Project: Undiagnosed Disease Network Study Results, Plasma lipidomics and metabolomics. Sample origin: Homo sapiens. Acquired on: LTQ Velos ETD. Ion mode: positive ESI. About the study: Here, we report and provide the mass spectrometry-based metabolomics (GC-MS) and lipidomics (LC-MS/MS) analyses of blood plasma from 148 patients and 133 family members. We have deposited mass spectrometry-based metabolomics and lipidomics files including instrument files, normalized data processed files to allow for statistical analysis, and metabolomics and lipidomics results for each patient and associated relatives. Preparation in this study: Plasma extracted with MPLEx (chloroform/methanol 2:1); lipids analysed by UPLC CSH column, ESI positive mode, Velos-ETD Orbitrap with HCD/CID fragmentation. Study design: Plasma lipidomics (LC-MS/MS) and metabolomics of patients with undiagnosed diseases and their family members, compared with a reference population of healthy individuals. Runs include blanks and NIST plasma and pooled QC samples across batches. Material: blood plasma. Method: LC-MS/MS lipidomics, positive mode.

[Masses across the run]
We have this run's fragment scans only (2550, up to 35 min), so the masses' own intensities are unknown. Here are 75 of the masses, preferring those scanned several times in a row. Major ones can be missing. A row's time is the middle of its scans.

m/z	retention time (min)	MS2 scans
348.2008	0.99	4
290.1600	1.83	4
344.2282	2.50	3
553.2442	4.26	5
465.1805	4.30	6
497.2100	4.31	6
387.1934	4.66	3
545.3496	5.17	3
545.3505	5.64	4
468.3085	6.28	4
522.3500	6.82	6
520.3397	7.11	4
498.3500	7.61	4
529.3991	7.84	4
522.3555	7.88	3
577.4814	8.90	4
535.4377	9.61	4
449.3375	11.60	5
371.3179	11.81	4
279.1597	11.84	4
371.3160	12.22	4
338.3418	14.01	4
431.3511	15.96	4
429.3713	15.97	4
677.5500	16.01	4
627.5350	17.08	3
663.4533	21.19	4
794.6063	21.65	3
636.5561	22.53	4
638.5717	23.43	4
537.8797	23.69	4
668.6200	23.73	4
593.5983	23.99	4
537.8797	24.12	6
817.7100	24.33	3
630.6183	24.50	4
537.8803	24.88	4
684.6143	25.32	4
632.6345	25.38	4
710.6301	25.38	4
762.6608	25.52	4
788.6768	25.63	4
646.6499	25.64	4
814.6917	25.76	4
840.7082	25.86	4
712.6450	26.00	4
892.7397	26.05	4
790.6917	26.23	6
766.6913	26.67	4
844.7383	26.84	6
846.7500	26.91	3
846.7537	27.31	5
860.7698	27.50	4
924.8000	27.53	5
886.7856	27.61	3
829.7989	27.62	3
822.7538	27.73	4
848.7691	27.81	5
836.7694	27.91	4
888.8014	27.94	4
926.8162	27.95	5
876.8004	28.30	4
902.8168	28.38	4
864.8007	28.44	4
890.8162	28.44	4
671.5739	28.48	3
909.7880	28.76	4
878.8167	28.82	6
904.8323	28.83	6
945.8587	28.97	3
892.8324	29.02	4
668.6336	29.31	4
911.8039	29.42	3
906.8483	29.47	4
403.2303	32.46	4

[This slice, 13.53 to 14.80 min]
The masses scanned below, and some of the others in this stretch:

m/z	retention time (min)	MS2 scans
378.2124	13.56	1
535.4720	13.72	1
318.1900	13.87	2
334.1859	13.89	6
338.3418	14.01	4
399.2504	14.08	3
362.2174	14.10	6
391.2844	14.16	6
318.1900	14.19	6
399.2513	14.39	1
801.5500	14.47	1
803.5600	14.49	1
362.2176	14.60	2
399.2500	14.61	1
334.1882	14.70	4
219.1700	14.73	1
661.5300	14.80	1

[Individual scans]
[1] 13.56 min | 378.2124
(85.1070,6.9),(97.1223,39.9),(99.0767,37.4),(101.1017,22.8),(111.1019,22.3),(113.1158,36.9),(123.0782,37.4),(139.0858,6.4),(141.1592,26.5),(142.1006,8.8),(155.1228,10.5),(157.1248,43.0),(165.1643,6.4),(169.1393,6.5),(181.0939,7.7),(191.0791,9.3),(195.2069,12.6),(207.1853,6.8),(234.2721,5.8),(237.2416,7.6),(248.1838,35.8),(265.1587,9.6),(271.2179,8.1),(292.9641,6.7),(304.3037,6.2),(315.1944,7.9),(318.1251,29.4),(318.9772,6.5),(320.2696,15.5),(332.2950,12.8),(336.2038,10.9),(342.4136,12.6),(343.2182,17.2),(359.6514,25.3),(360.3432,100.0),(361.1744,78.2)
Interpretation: Ion formula probably C17H32NO8+. This scan alone may not settle the call.

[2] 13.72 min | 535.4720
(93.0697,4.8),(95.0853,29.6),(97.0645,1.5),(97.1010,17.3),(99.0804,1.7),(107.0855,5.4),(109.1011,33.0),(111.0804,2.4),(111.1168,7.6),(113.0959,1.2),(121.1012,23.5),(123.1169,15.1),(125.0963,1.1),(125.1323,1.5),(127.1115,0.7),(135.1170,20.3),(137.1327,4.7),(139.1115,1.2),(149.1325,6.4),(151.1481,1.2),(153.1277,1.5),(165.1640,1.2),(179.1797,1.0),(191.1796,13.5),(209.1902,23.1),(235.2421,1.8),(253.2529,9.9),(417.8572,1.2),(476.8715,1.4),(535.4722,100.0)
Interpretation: Composition C34H63O4+; not identified further.
Peak assignments: 93.0697 C7H9+ | 95.0853 C7H11+ | 97.0645 C6H9O+ | 97.1010 C7H13+ | 99.0804 C6H11O+ | 107.0855 C8H11+ | 109.1011 C8H13+ | 111.0804 C7H11O+ | 111.1168 C8H15+ | 121.1012 C9H13+ | 123.1169 C9H15+ | 125.1323 C9H17+ | 135.1170 C10H15+ | 137.1327 C10H17+ | 149.1325 C11H17+ | 153.1277 C10H17O+ | 191.1796 C14H23+ | 209.1902 C14H25O+ | 235.2421 C17H31+ | 253.2529 C17H33O+ | 535.4722 precursor

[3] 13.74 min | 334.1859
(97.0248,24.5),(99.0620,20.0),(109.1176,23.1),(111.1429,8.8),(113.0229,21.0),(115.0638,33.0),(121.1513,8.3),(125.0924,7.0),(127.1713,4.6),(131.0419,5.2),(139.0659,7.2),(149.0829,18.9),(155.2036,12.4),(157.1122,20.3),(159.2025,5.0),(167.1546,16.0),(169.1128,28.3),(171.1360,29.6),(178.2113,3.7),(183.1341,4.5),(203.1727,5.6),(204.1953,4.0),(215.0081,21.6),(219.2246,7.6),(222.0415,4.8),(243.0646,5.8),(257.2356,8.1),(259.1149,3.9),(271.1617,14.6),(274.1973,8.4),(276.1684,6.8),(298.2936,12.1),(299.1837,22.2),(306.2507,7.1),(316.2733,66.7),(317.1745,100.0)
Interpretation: By mass alone: 167.1546 C10H19N2+, 113.0229 C5H5O3+.

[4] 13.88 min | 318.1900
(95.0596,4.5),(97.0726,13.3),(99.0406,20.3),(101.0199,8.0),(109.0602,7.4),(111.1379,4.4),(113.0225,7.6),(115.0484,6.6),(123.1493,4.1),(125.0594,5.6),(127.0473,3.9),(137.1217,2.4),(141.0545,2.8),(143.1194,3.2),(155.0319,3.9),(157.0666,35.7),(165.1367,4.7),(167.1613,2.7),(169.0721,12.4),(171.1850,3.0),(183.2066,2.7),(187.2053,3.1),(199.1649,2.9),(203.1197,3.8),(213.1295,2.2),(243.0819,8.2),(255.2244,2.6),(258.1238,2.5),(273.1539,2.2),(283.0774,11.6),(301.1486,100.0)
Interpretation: Composition C15H28NO6+; not identified further. This scan alone may not settle the call. Some main peaks are unassigned, so the spectrum may be mixed.

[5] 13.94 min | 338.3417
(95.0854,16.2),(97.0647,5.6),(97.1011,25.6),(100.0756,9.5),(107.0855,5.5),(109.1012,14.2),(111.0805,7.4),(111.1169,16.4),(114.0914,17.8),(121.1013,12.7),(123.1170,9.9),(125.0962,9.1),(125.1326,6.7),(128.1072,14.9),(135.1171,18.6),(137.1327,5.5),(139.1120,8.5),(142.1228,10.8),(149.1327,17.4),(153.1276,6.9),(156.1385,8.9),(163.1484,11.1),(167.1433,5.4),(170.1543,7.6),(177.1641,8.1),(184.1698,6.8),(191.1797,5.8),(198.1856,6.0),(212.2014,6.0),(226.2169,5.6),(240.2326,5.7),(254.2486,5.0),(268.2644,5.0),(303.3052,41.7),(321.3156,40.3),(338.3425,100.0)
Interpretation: C22H44NO+; most likely C22H43NO as [M+H]+. No structure assigned.
Peak assignments: 95.0854 C7H11+ | 97.0647 C6H9O+ | 97.1011 C7H13+ | 100.0756 C5H10NO+ | 107.0855 C8H11+ | 109.1012 C8H13+ | 111.0805 C7H11O+ | 111.1169 C8H15+ | 114.0914 C6H12NO+ | 121.1013 C9H13+ | 123.1170 C9H15+ | 125.0962 C8H13O+ | 125.1326 C9H17+ | 128.1072 C7H14NO+ | 135.1171 C10H15+ | 137.1327 C10H17+ | 139.1120 C9H15O+ | 142.1228 C8H16NO+ | 149.1327 C11H17+ | 153.1276 C10H17O+ | 156.1385 C9H18NO+ | 163.1484 C12H19+ | 167.1433 C11H19O+ | 170.1543 C10H20NO+ | 177.1641 C13H21+ | 184.1698 C11H22NO+ | 198.1856 C12H24NO+ | 212.2014 C13H26NO+ | 226.2169 C14H28NO+ | 240.2326 C15H30NO+ (C7H14 lost) | 254.2486 C16H32NO+ (C6H12 lost) | 268.2644 C17H34NO+ (C5H10 lost) | 303.3052 C22H39+ (H2O + NH3 lost) | 321.3156 C22H41O+ (NH3 lost) | 338.3425 precursor

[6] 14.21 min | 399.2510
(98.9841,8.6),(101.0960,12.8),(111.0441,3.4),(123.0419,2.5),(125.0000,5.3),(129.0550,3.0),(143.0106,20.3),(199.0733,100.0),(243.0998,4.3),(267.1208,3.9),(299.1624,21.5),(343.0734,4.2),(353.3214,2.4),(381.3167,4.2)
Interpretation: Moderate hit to Tri(butoxyethyl)phosphate, CCCCOCCOP(=O)(OCCOCCCC)OCCOCCCC; C18H39O7P as [M+H]+. The formula is firmer than the structure.
Peak assignments: 98.9841 H4O4P+ | 101.0960 C6H13O+ | 125.0000 C2H6O4P+ | 143.0106 C2H8O5P+ | 199.0733 C6H16O5P+ | 243.0998 C8H20O6P+ | 299.1624 C12H28O6P+

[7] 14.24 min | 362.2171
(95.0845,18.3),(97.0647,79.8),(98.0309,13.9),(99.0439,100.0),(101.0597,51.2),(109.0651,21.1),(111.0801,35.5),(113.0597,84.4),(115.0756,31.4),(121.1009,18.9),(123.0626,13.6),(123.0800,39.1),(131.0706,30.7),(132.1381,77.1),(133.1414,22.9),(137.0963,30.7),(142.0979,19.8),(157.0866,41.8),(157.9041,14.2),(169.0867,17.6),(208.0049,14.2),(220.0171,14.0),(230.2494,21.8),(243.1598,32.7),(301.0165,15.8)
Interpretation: Composition C17H32NO7+; not identified further.
Peak assignments: 97.0647 C6H9O+ | 99.0439 C5H7O2+ | 101.0597 C5H9O2+ | 109.0651 C7H9O+ | 111.0801 C7H11O+ | 113.0597 C6H9O2+ | 115.0756 C6H11O2+ | 121.1009 C9H13+ | 123.0800 C8H11O+ | 131.0706 C6H11O3+ | 137.0963 C9H13O+ | 157.0866 C8H13O3+ | 169.0867 C9H13O3+ | 243.1598 C13H23O4+

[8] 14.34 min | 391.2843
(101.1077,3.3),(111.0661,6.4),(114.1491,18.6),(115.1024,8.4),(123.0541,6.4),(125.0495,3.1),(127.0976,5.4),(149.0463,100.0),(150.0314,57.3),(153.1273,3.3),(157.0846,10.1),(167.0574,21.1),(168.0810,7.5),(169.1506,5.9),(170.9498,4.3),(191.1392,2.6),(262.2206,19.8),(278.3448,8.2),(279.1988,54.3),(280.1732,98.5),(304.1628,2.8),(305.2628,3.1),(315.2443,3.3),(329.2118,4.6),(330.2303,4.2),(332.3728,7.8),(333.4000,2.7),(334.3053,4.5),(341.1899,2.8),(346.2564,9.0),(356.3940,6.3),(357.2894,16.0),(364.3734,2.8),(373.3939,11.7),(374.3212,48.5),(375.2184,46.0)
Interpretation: Ion formula probably C24H39O4+. This scan alone may not settle the call. Some main peaks are unassigned, so the spectrum may be mixed.

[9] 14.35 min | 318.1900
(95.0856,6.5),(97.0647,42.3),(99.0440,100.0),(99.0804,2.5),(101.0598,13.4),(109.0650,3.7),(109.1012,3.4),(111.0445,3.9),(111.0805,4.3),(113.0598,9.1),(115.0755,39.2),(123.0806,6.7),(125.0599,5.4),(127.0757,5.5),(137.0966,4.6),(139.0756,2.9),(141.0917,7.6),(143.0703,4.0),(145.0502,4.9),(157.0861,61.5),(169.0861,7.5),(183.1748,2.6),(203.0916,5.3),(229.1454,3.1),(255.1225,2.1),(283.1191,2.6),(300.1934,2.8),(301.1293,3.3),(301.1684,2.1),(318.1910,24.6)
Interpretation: C15H28NO6+; most likely C15H24O6 as [M+NH4]+. No structure assigned.
Peak assignments: 95.0856 C7H11+ | 97.0647 C6H9O+ | 99.0440 C5H7O2+ | 101.0598 C5H9O2+ | 111.0805 C7H11O+ | 113.0598 C6H9O2+ | 115.0755 C6H11O2+ | 123.0806 C8H11O+ | 125.0599 C7H9O2+ | 127.0757 C7H11O2+ | 137.0966 C9H13O+ | 141.0917 C8H13O2+ | 143.0703 C7H11O3+ | 145.0502 C6H9O4+ | 157.0861 C8H13O3+ | 169.0861 C9H13O3+ | 203.0916 C9H15O5+ | 318.1910 precursor

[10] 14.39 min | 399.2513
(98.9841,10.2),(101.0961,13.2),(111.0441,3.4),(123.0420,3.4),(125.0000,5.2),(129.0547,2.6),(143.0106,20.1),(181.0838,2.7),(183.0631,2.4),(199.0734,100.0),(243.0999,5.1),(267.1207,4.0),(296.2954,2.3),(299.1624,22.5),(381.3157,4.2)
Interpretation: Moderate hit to Tri(butoxyethyl)phosphate, CCCCOCCOP(=O)(OCCOCCCC)OCCOCCCC; C18H39O7P as [M+H]+. The formula is firmer than the structure.
Peak assignments: 98.9841 H4O4P+ | 101.0961 C6H13O+ | 125.0000 C2H6O4P+ | 143.0106 C2H8O5P+ | 199.0734 C6H16O5P+ | 243.0999 C8H20O6P+ | 299.1624 C12H28O6P+

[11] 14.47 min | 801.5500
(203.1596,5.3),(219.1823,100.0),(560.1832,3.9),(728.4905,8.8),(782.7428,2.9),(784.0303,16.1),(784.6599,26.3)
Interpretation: [M+NH4]+ of C48H69N3O6; a weak lead is Irganox 3114, CC(C)(C)c1cc(Cn2c(=O)n(Cc3cc(C(C)(C)C)c(O)c(C(C)(C)C)c3)c(=O)n(Cc3cc(C(C)(C)C)c(O)c(C(C)(C)C)c3)c2=O)cc(C(C)(C)C)c1O or something close to it. This scan alone may not settle the call.
Ranked candidates for C48H69N3O6 [M+NH4]+: Irganox 3114, CC(C)(C)c1cc(Cn2c(=O)n(Cc3cc(C(C)(C)C)c(O)c(C(C)(C)C)c3)c(=O)n(Cc3cc(C(C)(C)C)c(O)c(C(C)(C)C)c3)c2=O)cc(C(C)(C)C)c1O (0.31) | something else (0.69)
Peak assignments: 219.1823 C9H23N4O2+ | 728.4905 C46H66NO6+ (C2H7N3 lost)

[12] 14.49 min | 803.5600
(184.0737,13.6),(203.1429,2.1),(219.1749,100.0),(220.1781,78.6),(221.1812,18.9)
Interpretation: Ion formula probably C48H73N4O6+. The selected precursor is its M+2 isotope peak.

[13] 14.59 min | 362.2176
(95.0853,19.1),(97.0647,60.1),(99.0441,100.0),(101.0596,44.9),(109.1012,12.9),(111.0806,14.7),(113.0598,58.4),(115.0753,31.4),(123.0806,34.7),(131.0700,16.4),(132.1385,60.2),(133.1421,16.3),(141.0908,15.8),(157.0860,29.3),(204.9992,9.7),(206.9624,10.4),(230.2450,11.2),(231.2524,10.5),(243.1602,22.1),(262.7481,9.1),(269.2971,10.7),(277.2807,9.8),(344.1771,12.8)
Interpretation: Composition C17H32NO7+; not identified further.
Peak assignments: 95.0853 C7H11+ | 97.0647 C6H9O+ | 99.0441 C5H7O2+ | 101.0596 C5H9O2+ | 109.1012 C8H13+ | 111.0806 C7H11O+ | 113.0598 C6H9O2+ | 115.0753 C6H11O2+ | 123.0806 C8H11O+ | 131.0700 C6H11O3+ | 141.0908 C8H13O2+ | 157.0860 C8H13O3+ | 243.1602 C13H23O4+

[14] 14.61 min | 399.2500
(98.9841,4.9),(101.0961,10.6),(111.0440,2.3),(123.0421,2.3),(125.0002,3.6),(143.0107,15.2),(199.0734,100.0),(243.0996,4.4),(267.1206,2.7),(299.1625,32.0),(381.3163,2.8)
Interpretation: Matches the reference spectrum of Tri(butoxyethyl)phosphate. Formula C18H39O7P, ion [M+H]+, structure CCCCOCCOP(=O)(OCCOCCCC)OCCOCCCC.
Peak assignments: 98.9841 H4O4P+ | 101.0961 C6H13O+ (piece *CCOCCCC) | 125.0002 C2H6O4P+ | 143.0107 C2H8O5P+ | 199.0734 C6H16O5P+ | 243.0996 C8H20O6P+ | 299.1625 C12H28O6P+ (piece *OP(=O)(OCCOCCCC)OCCOCCCC)

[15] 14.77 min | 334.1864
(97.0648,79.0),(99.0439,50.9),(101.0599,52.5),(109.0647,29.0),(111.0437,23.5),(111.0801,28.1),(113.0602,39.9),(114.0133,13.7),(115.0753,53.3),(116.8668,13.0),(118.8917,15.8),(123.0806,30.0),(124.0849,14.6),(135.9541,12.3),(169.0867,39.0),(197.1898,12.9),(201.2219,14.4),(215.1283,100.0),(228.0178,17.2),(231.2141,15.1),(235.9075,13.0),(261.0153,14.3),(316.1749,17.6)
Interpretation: C15H28NO7+ fits the precursor's mass; [M+H]+ of C15H27NO7. Structure not assigned.
Peak assignments: 97.0648 C6H9O+ | 99.0439 C5H7O2+ | 101.0599 C5H9O2+ | 109.0647 C7H9O+ | 111.0437 C6H7O2+ | 111.0801 C7H11O+ | 113.0602 C6H9O2+ | 115.0753 C6H11O2+ | 123.0806 C8H11O+ | 169.0867 C9H13O3+ | 197.1898 C13H25O+ | 215.1283 C11H19O4+ | 316.1749 C15H26NO6+ (H2O lost)

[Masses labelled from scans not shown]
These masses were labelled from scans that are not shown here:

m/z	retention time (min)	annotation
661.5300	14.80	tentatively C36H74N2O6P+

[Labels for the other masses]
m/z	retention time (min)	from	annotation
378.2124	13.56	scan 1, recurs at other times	tentatively C17H32NO8+ (perhaps background, or a peak's tail)
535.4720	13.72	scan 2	C34H63O4+
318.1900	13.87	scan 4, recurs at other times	probably C15H28NO6+ (the spectrum may be mixed) (perhaps background, or a peak's tail)
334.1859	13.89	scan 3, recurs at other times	not assigned (perhaps background, or a peak's tail)
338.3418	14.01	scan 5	probably C22H43NO [M+H]+
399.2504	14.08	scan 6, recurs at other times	tentatively Tri(butoxyethyl)phosphate or an isomer, C18H39O7P [M+H]+, usually a lab contaminant (perhaps background, or a peak's tail)
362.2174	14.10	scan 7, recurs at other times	C17H32NO7+ (perhaps background, or a peak's tail)
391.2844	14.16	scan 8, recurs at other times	tentatively C24H39O4+ (the spectrum may be mixed) (perhaps background, or a peak's tail)
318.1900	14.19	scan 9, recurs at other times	probably C15H24O6 [M+NH4]+ (perhaps background, or a peak's tail)
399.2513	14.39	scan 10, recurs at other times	tentatively Tri(butoxyethyl)phosphate or an isomer, C18H39O7P [M+H]+, usually a lab contaminant (perhaps background, or a peak's tail)
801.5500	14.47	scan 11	tentatively Irganox 3114 or an isomer, C48H69N3O6 [M+NH4]+, usually a lab contaminant
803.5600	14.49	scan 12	perhaps an isotope peak of C48H73N4O6+
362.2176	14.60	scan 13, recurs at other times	C17H32NO7+ (perhaps background, or a peak's tail)
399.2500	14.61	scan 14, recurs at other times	putatively Tri(butoxyethyl)phosphate, C18H39O7P [M+H]+, usually a lab contaminant (perhaps background, or a peak's tail)
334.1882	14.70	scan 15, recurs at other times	probably C15H27NO7 [M+H]+ (perhaps background, or a peak's tail)
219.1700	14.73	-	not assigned